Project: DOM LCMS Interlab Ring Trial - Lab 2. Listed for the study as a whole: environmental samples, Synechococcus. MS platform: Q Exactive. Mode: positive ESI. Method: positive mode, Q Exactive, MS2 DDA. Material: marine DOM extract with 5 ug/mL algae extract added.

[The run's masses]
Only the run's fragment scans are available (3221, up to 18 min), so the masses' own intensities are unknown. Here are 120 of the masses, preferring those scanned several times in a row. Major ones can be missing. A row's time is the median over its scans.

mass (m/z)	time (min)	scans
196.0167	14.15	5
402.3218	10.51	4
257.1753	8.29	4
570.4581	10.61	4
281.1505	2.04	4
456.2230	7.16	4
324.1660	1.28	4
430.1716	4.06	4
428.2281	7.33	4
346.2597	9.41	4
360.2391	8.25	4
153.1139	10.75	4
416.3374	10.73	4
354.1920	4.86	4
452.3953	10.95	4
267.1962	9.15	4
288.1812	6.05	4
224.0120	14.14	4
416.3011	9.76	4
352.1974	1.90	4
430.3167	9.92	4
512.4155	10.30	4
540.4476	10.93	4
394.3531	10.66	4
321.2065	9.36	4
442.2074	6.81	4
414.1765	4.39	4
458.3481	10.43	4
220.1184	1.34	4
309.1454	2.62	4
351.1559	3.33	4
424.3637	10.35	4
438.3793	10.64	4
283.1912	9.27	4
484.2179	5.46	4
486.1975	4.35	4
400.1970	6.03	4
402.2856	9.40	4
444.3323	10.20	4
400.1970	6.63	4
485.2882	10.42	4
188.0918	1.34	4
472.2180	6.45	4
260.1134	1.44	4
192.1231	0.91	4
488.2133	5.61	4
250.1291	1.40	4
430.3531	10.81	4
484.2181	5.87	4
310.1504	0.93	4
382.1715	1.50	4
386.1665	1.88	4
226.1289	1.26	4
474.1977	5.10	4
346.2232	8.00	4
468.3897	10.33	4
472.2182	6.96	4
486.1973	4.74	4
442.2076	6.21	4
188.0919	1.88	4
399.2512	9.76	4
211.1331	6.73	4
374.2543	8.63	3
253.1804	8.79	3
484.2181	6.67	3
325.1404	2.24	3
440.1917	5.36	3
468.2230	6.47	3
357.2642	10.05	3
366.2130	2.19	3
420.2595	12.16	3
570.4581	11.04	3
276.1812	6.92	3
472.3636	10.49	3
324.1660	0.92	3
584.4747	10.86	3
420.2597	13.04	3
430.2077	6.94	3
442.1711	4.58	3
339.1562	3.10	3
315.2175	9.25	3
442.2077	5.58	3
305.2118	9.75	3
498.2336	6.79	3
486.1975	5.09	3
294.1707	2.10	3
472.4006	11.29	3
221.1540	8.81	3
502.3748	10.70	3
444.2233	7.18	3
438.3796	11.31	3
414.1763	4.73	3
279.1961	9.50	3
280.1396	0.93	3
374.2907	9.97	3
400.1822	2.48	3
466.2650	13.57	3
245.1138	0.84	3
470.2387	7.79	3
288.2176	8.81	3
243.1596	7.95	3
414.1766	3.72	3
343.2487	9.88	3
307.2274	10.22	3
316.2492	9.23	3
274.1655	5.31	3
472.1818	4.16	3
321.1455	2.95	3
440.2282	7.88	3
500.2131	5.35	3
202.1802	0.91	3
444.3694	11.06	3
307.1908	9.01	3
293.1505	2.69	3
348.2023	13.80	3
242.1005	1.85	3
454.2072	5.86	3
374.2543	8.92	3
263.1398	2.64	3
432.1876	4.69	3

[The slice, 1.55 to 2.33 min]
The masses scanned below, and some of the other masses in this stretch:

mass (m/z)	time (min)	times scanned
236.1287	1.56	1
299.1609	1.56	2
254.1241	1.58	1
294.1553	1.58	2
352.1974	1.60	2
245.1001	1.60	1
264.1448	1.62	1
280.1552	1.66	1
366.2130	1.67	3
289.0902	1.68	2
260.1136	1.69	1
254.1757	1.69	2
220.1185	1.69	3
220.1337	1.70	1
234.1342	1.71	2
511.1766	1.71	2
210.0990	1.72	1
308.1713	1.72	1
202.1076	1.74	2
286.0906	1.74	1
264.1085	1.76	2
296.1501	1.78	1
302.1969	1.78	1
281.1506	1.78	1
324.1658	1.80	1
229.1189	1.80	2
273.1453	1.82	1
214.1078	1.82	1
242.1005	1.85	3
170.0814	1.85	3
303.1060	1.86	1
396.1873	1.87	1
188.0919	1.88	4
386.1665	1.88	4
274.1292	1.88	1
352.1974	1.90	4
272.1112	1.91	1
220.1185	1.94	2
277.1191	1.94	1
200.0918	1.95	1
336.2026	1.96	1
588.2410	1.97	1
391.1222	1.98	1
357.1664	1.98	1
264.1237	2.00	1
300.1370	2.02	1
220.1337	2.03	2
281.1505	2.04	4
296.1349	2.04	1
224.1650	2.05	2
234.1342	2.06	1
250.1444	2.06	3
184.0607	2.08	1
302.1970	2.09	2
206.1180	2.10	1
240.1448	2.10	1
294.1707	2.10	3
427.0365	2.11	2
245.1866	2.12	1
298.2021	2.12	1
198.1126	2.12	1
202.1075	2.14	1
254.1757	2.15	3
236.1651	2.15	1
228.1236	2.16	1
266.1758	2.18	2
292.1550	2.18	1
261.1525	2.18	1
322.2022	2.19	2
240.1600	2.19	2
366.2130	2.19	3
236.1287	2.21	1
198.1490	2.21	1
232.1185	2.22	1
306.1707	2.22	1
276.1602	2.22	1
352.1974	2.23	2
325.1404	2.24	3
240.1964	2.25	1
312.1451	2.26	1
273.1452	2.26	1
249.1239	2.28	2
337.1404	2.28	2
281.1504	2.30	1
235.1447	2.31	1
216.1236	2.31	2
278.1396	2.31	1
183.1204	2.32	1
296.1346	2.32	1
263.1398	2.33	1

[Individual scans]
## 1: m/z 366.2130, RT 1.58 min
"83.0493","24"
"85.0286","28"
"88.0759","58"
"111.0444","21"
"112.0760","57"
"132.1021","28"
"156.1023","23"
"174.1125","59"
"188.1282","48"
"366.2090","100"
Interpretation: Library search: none. Ranked ion formulas (unconfirmed): C16H32NO8+ 0.87. If C16H32NO8+: fragments: 188.1282 C9H18NO3+, 174.1125 C8H16NO3+, 156.1023 C8H14NO2+, 111.0444 C6H7O2+, 85.0286 C4H5O2+, 83.0493 C5H7O+.

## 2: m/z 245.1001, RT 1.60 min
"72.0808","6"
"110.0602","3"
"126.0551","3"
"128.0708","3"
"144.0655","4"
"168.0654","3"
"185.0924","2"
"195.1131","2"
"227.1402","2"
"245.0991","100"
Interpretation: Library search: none. Formula: undetermined. Small ions: 128.0708 C6H10NO2+, 126.0551 C6H8NO2+, 110.0602 C6H8NO+, 72.0808 C4H10N+.

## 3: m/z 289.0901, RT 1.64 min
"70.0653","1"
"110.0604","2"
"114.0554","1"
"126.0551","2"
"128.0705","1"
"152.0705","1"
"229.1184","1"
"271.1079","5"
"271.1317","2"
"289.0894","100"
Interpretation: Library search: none. Formula: undetermined. Small ions: 152.0705 C8H10NO2+, 128.0705 C6H10NO2+, 126.0551 C6H8NO2+, 114.0554 C5H8NO2+, 110.0604 C6H8NO+, 70.0653 C4H8N+.

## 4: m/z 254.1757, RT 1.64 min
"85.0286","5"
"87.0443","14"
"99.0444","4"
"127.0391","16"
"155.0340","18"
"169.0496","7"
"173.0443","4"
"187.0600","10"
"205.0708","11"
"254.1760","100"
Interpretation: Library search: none. Formula: undetermined. Small ions: 127.0391 C6H7O3+, 99.0444 C5H7O2+, 87.0443 C4H7O2+, 85.0286 C4H5O2+.

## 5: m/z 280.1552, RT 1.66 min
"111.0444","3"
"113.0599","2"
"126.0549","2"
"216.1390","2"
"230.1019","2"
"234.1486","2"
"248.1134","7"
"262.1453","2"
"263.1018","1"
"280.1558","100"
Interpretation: Ion formula probably C15H22NO4+.
Assigned peaks: 111.0444 C6H7O2+ | 113.0599 C6H9O2+ | 126.0549 C6H8NO2+ | 216.1390 C14H18NO+ loss of CH2O2 + H2O | 234.1486 C14H20NO2+ loss of CH2O2 | 280.1558 C15H22NO4+ precursor

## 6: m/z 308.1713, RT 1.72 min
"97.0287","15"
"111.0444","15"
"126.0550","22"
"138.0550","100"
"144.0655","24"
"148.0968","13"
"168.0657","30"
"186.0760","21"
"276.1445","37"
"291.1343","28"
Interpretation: C13H26NO7+; most likely C13H25NO7 as [M+H]+. No structure assigned.
Assigned peaks: 97.0287 C5H5O2+ | 111.0444 C6H7O2+ | 126.0550 C6H8NO2+ | 138.0550 C7H8NO2+ | 144.0655 C6H10NO3+ | 148.0968 C6H14NO3+ | 168.0657 C8H10NO3+ | 276.1445 C12H22NO6+ loss of CH4O

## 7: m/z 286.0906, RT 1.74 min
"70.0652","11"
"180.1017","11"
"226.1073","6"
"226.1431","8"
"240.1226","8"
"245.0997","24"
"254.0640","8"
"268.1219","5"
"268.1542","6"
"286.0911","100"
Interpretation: Composition C10H17NNaO7+; not identified further. Another ion of the same compound would help confirm this.

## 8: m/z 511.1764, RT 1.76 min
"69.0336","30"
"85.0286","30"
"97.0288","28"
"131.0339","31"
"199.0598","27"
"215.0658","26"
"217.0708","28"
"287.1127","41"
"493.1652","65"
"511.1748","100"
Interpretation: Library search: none. Ranked ion formulas (unconfirmed): C23H31N2O9S+ 0.10. Neutral losses: H2O to 493.1652. Small ions: 97.0288 C5H5O2+, 85.0286 C4H5O2+, 69.0336 C4H5O+.

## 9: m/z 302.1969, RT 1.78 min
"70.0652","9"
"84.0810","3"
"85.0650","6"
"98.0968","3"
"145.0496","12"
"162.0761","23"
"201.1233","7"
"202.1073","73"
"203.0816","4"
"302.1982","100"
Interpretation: Likely CC1(C)CC(O)CC(C)(C)N1CCOC(=O)CCC(=O)O (C15H27NO5, [M+H]+).
Chance of each structure for C15H27NO5 [M+H]+: 0.71 CC1(C)CC(O)CC(C)(C)N1CCOC(=O)CCC(=O)O | 0.29 none of these
Assigned peaks: 70.0652 C4H8N+ | 84.0810 C5H10N+ tetrahydropyridinium (piperidine type) | 85.0650 C5H9O+ | 98.0968 C6H12N+ | 145.0496 C6H9O4+ (piece *CCOC(=O)CCC(=O)O) | 162.0761 C6H12NO4+ | 202.1073 C9H16NO4+ | 302.1982 C15H28NO5+ precursor

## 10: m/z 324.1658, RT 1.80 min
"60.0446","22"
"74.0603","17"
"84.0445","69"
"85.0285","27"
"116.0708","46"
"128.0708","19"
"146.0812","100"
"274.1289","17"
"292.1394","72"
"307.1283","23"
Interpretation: C13H26NO8+; most likely C13H25NO8 as [M+H]+. No structure assigned.
Assigned peaks: 60.0446 C2H6NO+ | 74.0603 C3H8NO+ | 84.0445 C4H6NO+ | 85.0285 C4H5O2+ | 116.0708 C5H10NO2+ | 128.0708 C6H10NO2+ | 146.0812 C6H12NO3+ | 274.1289 C12H20NO6+ | 292.1394 C12H22NO7+ loss of CH4O

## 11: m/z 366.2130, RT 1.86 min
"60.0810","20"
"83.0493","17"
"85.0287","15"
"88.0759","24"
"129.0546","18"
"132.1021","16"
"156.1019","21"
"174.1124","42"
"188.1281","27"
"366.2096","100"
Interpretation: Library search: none. Ranked ion formulas (unconfirmed): C16H32NO8+ 0.86. If C16H32NO8+: peaks explained: 188.1281 C9H18NO3+, 174.1124 C8H16NO3+, 156.1019 C8H14NO2+, 129.0546 C6H9O3+, 85.0287 C4H5O2+, 83.0493 C5H7O+.

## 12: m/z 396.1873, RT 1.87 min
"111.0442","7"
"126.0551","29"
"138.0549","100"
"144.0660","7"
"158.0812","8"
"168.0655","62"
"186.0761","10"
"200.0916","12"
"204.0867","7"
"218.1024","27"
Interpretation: [M+H]+ of C16H29NO10; a weak lead is COC1OC(C)C(OC2OC(CO)C(O)C(OC)C2NC(C)=O)C(O)C1O or something close to it. Class: Organooxygen compounds.
Assigned peaks: 111.0442 C6H7O2+ | 126.0551 C6H8NO2+ | 138.0549 C7H8NO2+ | 144.0660 C6H10NO3+ | 158.0812 C7H12NO3+ | 168.0655 C8H10NO3+ | 186.0761 C8H12NO4+ | 200.0916 C9H14NO4+ | 204.0867 C8H14NO5+ | 218.1024 C9H16NO5+

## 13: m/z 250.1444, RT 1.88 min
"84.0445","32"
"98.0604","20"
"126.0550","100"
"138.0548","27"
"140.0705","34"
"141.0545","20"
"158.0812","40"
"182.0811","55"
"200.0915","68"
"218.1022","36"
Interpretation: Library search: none. Formula: undetermined. Neutral losses: C5H8 to 182.0811. Small ions: 158.0812 C7H12NO3+, 141.0545 C7H9O3+, 140.0705 C7H10NO2+, 138.0548 C7H8NO2+, 126.0550 C6H8NO2+, 98.0604 C5H8NO+, 84.0445 C4H6NO+.

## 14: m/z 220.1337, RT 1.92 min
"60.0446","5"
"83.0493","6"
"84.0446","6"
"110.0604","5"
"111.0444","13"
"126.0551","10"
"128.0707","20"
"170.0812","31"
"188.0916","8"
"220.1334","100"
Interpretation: C13H18NO2+; most likely C13H17NO2 as [M+H]+. No structure assigned.
Assigned peaks: 60.0446 C2H6NO+ | 83.0493 C5H7O+ | 84.0446 C4H6NO+ | 110.0604 C6H8NO+ | 111.0444 C6H7O2+ | 126.0551 C6H8NO2+ loss of C7H10 | 128.0707 C6H10NO2+ loss of C7H8 | 220.1334 C13H18NO2+ precursor

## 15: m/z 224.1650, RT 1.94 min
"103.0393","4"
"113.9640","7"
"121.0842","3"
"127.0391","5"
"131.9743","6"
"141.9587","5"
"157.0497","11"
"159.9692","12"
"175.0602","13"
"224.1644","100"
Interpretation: Ion formula probably C13H22NO2+. Another ion of the same compound would help confirm this.

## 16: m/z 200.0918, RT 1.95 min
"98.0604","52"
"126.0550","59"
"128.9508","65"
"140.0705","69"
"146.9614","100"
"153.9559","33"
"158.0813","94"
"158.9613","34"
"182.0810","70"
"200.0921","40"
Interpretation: Composition C9H14NO4+; not identified further.
Chance of each structure for C9H15NO5 [M+H-H2O]+: 0.13 COC1C2COC(O2)C(NC(C)=O)C1O | 0.87 none of these
Assigned peaks: 98.0604 C5H8NO+ | 126.0550 C6H8NO2+ loss of C3H6O2 | 140.0705 C7H10NO2+ loss of C2H4O2 | 158.0813 C7H12NO3+ loss of C2H2O | 182.0810 C9H12NO3+ loss of H2O | 200.0921 C9H14NO4+ precursor

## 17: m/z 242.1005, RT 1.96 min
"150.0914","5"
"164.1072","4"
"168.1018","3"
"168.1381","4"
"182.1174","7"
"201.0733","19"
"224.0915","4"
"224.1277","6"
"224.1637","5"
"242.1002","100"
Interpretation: Composition C9H17NNaO5+; not identified further. Another ion of the same compound would help confirm this.

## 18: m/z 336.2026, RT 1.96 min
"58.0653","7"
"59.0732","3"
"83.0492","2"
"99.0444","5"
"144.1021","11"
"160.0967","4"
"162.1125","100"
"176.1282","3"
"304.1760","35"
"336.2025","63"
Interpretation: C15H30NO7+; most likely C15H29NO7 as [M+H]+. No structure assigned.
Assigned peaks: 58.0653 C3H8N+ | 99.0444 C5H7O2+ | 144.1021 C7H14NO2+ | 162.1125 C7H16NO3+ | 304.1760 C14H26NO6+ loss of CH4O | 336.2025 C15H30NO7+ precursor

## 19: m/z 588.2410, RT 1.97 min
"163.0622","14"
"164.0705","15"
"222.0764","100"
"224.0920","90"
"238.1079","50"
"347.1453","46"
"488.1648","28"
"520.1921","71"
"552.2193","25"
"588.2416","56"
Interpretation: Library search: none. Ranked ion formulas (unconfirmed): C25H38N3O13+ 0.30. Neutral losses: 2 H2O to 552.2193.

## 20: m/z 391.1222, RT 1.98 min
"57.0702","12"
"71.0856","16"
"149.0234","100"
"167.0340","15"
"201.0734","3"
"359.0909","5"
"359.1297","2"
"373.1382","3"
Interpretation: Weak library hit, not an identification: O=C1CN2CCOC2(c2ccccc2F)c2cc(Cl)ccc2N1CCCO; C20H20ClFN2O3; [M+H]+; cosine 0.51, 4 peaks. Formula: undetermined. Small ions: 71.0856 C5H11+, 57.0702 C4H9+.

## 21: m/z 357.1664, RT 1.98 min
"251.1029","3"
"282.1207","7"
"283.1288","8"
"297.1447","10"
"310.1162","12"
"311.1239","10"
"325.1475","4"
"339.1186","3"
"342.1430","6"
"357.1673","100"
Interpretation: Ion formula probably C16H25N2O7+.
Assigned peaks: 251.1029 C12H15N2O4+ | 282.1207 C13H18N2O5+• | 283.1288 C13H19N2O5+ loss of C3H6O2 | 297.1447 C14H21N2O5+ loss of C2H4O2 | 310.1162 C14H18N2O6+• | 311.1239 C14H19N2O6+ loss of C2H6O | 342.1430 C15H22N2O7+• | 357.1673 C16H25N2O7+ precursor

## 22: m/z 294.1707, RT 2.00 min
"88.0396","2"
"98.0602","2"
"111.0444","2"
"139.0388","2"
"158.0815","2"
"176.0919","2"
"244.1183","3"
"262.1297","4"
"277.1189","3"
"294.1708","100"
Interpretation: Ion formula probably C16H24NO4+. A better scan would help confirm this.
Assigned peaks: 88.0396 C3H6NO2+ | 98.0602 C5H8NO+ | 111.0444 C6H7O2+ | 139.0388 C7H7O3+ | 158.0815 C7H12NO3+ | 176.0919 C7H14NO4+ | 294.1708 C16H24NO4+ precursor

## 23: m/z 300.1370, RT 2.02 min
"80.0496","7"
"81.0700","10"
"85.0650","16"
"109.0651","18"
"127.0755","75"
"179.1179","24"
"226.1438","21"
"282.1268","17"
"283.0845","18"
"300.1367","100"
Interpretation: Ion formula probably C15H23ClNO3+.
Assigned peaks: 80.0496 C5H6N+ | 81.0700 C6H9+ | 85.0650 C5H9O+ | 109.0651 C7H9O+ | 127.0755 C7H11O2+ | 226.1438 C12H20NO3+ loss of C3H3Cl | 282.1268 C15H21ClNO2+ loss of H2O | 300.1367 C15H23ClNO3+ precursor

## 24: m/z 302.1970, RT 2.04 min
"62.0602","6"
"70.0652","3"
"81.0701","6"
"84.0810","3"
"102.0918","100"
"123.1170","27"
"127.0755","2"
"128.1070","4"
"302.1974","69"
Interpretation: [M+H]+ of C15H27NO5; best candidate, uncertain: CC1(C)CC(OC(=O)CCC(=O)O)CC(C)(C)N1CCO.
Chance of each structure for C15H27NO5 [M+H]+: 0.65 CC1(C)CC(OC(=O)CCC(=O)O)CC(C)(C)N1CCO | 0.05 CC1(C)CC(O)CC(C)(C)N1CCOC(=O)CCC(=O)O | 0.04 CCON1C(C)(C)CC(OC(=O)CCC(=O)O)CC1(C)C | 0.03 CC(O)N1C(C)(C)CC(OC(=O)CCC(=O)O)CC1(C)C | 0.23 none of these
Assigned peaks: 62.0602 C2H8NO+ | 81.0701 C6H9+ | 102.0918 C5H12NO+ | 123.1170 C9H15+ | 302.1974 C15H28NO5+ precursor

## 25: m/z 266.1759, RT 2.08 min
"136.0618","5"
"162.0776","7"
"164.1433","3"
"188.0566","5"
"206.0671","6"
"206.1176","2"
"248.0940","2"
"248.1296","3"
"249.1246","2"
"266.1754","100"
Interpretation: Ion formula probably C15H24NO3+. A better scan would help confirm this.

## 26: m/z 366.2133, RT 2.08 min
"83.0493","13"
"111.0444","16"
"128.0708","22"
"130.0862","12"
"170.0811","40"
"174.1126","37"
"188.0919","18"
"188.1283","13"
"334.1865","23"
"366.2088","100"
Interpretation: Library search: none. Ranked ion formulas (unconfirmed): C16H32NO8+ 0.85. If C16H32NO8+: assigned product ions: 334.1865 C15H28NO7+, 188.1283 C9H18NO3+, 188.0919 C8H14NO4+, 174.1126 C8H16NO3+, 170.0811 C8H12NO3+, 111.0444 C6H7O2+, 83.0493 C5H7O+. Neutral losses: CH4O to 334.1865.

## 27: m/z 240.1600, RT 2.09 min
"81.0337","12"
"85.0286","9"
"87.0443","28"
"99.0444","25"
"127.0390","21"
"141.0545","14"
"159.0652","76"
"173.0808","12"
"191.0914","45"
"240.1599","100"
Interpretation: Composition C13H22NO3+; not identified further.

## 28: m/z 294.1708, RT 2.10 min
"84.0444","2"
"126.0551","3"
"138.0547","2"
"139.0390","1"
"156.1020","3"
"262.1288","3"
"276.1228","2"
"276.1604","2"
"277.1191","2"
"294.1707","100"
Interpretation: Ion formula probably C16H24NO4+.
Assigned peaks: 84.0444 C4H6NO+ | 126.0551 C6H8NO2+ | 138.0547 C7H8NO2+ | 139.0390 C7H7O3+ | 156.1020 C8H14NO2+ | 276.1604 C16H22NO3+ loss of H2O | 294.1707 C16H24NO4+ precursor

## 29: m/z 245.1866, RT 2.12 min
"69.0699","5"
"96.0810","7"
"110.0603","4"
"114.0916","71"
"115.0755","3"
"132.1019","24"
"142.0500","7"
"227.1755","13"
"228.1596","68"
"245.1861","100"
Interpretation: Likely N-(6-aminohexanoyl)-6-aminohexanoic acid, NCCCCCC(=O)NCCCCCC(=O)O (C12H24N2O3, [M+H]+). Class: Fatty Acyls.
Chance of each structure for C12H24N2O3 [M+H]+: 0.73 N-(6-aminohexanoyl)-6-aminohexanoic acid, NCCCCCC(=O)NCCCCCC(=O)O | 0.27 none of these
Assigned peaks: 69.0699 C5H9+ | 96.0810 C6H10N+ | 110.0603 C6H8NO+ | 114.0916 C6H12NO+ (piece *C(=O)CCCCCN) | 115.0755 C6H11O2+ (piece *CCCCCC(=O)O) | 132.1019 C6H14NO2+ (piece *NCCCCCC(=O)O) | 227.1755 C12H23N2O2+ loss of H2O | 228.1596 C12H22NO3+ loss of NH3 | 245.1861 C12H25N2O3+ precursor

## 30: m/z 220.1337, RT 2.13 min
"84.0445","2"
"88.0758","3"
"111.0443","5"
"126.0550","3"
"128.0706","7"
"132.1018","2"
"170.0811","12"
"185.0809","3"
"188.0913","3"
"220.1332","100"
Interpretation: C13H18NO2+; most likely C13H17NO2 as [M+H]+. No structure assigned.
Assigned peaks: 84.0445 C4H6NO+ | 88.0758 C4H10NO+ | 111.0443 C6H7O2+ | 126.0550 C6H8NO2+ loss of C7H10 | 128.0706 C6H10NO2+ loss of C7H8 | 132.1018 C6H14NO2+ loss of C7H4 | 220.1332 C13H18NO2+ precursor

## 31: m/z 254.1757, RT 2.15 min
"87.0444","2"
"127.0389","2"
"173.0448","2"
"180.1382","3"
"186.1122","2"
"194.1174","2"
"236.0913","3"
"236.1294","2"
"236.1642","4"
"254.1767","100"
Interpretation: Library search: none. Formula: undetermined. Neutral losses: H2O to 236.1642, C5H8 to 186.1122. Small ions: 127.0389 C6H7O3+, 87.0444 C4H7O2+.

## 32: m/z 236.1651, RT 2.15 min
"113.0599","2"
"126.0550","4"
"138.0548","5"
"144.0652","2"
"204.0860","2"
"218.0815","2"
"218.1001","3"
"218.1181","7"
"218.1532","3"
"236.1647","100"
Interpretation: Composition C14H22NO2+; not identified further.

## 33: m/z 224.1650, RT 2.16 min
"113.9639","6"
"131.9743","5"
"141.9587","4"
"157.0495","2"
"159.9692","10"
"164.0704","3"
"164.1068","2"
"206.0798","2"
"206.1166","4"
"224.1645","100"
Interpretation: Ion formula probably C13H22NO2+. Another ion of the same compound would help confirm this.

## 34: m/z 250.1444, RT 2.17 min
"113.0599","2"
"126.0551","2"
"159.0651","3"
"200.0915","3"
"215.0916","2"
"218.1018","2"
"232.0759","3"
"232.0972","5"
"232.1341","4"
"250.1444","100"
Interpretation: Composition C14H20NO3+; not identified further.
Assigned peaks: 113.0599 C6H9O2+ | 126.0551 C6H8NO2+ | 232.1341 C14H18NO2+ loss of H2O | 250.1444 C14H20NO3+ precursor

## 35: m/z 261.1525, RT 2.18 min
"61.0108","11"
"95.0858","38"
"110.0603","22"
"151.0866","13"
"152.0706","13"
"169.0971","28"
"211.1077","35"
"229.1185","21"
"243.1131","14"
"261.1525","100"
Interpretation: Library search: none. Formula: undetermined. Small ions: 95.0858 C7H11+.

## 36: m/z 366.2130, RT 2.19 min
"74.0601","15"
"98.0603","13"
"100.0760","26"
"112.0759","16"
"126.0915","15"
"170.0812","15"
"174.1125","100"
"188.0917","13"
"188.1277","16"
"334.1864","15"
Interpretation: C16H32NO8+; most likely C16H31NO8 as [M+H]+. No structure assigned.
Assigned peaks: 74.0601 C3H8NO+ | 98.0603 C5H8NO+ | 100.0760 C5H10NO+ | 112.0759 C6H10NO+ | 126.0915 C7H12NO+ | 170.0812 C8H12NO3+ | 174.1125 C8H16NO3+ | 188.0917 C8H14NO4+ | 188.1277 C9H18NO3+ | 334.1864 C15H28NO7+ loss of CH4O

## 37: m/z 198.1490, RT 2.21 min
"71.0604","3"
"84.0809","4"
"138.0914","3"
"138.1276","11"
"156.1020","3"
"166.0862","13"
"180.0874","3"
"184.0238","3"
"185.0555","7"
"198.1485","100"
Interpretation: Composition C11H20NO2+; not identified further.

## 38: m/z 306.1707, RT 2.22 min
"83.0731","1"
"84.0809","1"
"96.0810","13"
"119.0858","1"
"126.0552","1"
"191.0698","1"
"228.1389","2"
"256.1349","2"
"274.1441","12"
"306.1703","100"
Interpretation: C17H24NO4+; most likely C17H23NO4 as [M+H]+. No structure assigned.
Chance of each structure for C17H23NO4 [M+H]+: 0.19 COC1CC=C2CCN3CCCC4(O)COC(=O)C=C4C23C1 | 0.81 none of these
Assigned peaks: 84.0809 C5H10N+ | 96.0810 C6H10N+ | 119.0858 C9H11+ | 126.0552 C6H8NO2+ | 191.0698 C11H11O3+ | 228.1389 C15H18NO+ loss of C2H6O3 | 274.1441 C16H20NO3+ loss of CH4O | 306.1703 C17H24NO4+ precursor

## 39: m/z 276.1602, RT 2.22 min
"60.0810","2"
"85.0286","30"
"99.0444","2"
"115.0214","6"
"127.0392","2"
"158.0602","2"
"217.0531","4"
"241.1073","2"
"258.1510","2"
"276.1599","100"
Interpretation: Ion formula probably C16H22NO3+.
Assigned peaks: 60.0810 C3H10N+ | 85.0286 C4H5O2+ | 99.0444 C5H7O2+ | 127.0392 C6H7O3+ | 158.0602 C10H8NO+ | 276.1599 C16H22NO3+ precursor

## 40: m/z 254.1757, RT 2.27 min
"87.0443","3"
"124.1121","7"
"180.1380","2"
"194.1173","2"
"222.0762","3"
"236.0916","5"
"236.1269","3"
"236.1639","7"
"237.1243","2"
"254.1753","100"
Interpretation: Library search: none. Formula: undetermined. Neutral losses: H2O to 236.1639. Small ions: 124.1121 C8H14N+, 87.0443 C4H7O2+.

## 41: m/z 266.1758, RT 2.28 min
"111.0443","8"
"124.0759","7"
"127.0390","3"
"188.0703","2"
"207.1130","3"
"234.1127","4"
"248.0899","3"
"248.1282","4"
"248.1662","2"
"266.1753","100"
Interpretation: C15H24NO3+; most likely C15H23NO3 as [M+H]+. No structure assigned.

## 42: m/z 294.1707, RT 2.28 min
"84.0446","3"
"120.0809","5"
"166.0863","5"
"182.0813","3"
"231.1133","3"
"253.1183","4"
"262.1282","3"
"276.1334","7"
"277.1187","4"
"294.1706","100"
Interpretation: Composition C16H24NO4+; not identified further. A better scan would help confirm this.
Assigned peaks: 84.0446 C4H6NO+ | 120.0809 C8H10N+ | 166.0863 C9H12NO2+ | 182.0813 C9H12NO3+ | 294.1706 C16H24NO4+ precursor

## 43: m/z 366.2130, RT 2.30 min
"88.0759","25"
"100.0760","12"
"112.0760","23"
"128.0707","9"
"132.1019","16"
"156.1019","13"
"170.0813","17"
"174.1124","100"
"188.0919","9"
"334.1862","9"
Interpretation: [M+H]+ of C16H31NO8; a weak lead is COC1C(C)OC(OC2C(C)OC(O)C(O)C2N(C)C)C(OC)C1O or something close to it.
Assigned peaks: 88.0759 C4H10NO+ | 100.0760 C5H10NO+ | 112.0760 C6H10NO+ | 128.0707 C6H10NO2+ | 132.1019 C6H14NO2+ | 156.1019 C8H14NO2+ | 170.0813 C8H12NO3+ | 174.1124 C8H16NO3+ | 188.0919 C8H14NO4+ | 334.1862 C15H28NO7+ loss of CH4O

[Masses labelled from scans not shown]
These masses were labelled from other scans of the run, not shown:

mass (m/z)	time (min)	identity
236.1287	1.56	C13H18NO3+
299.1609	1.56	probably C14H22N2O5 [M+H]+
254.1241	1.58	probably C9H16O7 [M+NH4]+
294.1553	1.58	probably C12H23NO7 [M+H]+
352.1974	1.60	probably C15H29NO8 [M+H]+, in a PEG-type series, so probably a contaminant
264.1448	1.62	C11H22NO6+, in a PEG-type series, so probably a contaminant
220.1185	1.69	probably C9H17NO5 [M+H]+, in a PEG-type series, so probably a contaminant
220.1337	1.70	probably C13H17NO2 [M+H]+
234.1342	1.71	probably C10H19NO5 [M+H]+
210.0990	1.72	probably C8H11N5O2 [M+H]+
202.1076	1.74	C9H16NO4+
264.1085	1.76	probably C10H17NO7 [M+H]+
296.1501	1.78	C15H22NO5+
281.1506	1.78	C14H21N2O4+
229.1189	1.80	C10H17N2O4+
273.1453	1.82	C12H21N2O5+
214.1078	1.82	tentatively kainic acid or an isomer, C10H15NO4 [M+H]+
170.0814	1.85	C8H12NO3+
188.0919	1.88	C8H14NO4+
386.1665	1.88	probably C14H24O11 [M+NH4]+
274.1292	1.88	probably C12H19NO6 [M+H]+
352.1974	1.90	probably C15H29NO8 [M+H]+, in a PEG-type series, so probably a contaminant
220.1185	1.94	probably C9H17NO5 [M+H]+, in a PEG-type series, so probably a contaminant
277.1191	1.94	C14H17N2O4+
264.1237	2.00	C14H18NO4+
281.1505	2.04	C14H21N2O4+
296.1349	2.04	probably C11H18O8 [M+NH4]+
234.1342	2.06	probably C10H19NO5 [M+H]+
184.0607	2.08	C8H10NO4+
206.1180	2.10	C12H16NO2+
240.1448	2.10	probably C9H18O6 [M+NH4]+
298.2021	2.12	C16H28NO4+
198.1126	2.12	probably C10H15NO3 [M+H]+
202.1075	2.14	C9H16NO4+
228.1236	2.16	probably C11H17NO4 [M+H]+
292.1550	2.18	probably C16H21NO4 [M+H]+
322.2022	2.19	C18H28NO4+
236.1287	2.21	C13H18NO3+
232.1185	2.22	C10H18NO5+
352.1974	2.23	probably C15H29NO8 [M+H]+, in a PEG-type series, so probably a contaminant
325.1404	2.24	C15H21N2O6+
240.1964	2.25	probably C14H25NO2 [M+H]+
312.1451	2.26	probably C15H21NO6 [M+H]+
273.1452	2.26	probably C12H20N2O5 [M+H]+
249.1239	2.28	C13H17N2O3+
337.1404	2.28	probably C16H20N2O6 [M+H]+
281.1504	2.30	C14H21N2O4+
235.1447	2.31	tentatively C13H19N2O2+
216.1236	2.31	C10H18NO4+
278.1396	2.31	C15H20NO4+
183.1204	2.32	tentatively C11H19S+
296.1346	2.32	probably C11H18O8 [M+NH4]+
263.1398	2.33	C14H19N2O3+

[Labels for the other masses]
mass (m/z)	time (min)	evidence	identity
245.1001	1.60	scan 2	unlabelled
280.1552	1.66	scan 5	tentatively C15H22NO4+
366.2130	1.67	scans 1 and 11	unlabelled
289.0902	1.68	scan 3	unlabelled
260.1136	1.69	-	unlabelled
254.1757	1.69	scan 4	unlabelled
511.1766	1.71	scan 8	unlabelled
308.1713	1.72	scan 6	probably C13H25NO7 [M+H]+, in a PEG-type series, so probably a contaminant
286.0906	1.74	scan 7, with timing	probably [M+Na]+ of the molecule that gives 264.1085 (C10H17NO7)
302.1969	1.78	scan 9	likely CC1(C)CC(O)CC(C)(C)N1CCOC(=O)CCC(=O)O, C15H27NO5 [M+H]+, usually a lab contaminant
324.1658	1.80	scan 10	probably C13H25NO8 [M+H]+
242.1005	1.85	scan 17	probably C9H17NNaO5+
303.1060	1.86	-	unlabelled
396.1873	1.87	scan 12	tentatively COC1OC(C)C(OC2OC(CO)C(O)C(OC)C2NC(C)=O)C(O)C1O or an isomer, C16H29NO10 [M+H]+
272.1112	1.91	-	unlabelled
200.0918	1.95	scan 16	C9H14NO4+
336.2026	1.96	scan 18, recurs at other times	probably C15H29NO7 [M+H]+ (perhaps background, or a peak's tail)
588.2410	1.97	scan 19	unlabelled
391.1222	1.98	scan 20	unlabelled
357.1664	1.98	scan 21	tentatively C16H25N2O7+
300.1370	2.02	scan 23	tentatively C15H23ClNO3+
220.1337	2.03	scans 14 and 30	probably C13H17NO2 [M+H]+
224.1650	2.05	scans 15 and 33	tentatively C13H22NO2+
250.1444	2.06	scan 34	C14H20NO3+
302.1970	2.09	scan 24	tentatively CC1(C)CC(OC(=O)CCC(=O)O)CC(C)(C)N1CCO, C15H27NO5 [M+H]+, usually a lab contaminant
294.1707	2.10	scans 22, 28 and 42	tentatively C16H24NO4+
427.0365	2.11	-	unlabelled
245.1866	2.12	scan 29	likely N-(6-aminohexanoyl)-6-aminohexanoic acid, C12H24N2O3 [M+H]+, usually a lab contaminant
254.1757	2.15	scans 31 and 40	unlabelled
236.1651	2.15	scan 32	probably C14H22NO2+
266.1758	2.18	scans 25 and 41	probably C15H23NO3 [M+H]+
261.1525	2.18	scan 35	unlabelled
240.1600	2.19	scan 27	probably C13H22NO3+
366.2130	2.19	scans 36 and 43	tentatively COC1C(C)OC(OC2C(C)OC(O)C(O)C2N(C)C)C(OC)C1O or an isomer, C16H31NO8 [M+H]+
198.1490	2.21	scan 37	probably C11H20NO2+
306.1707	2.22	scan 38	probably C17H23NO4 [M+H]+
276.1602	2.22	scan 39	tentatively C16H22NO3+

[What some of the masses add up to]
- At 1.76 min, 2 masses probably come from one molecule, C10H17NO7: 264.1085 [M+H]+ and 286.0906 [M+Na]+.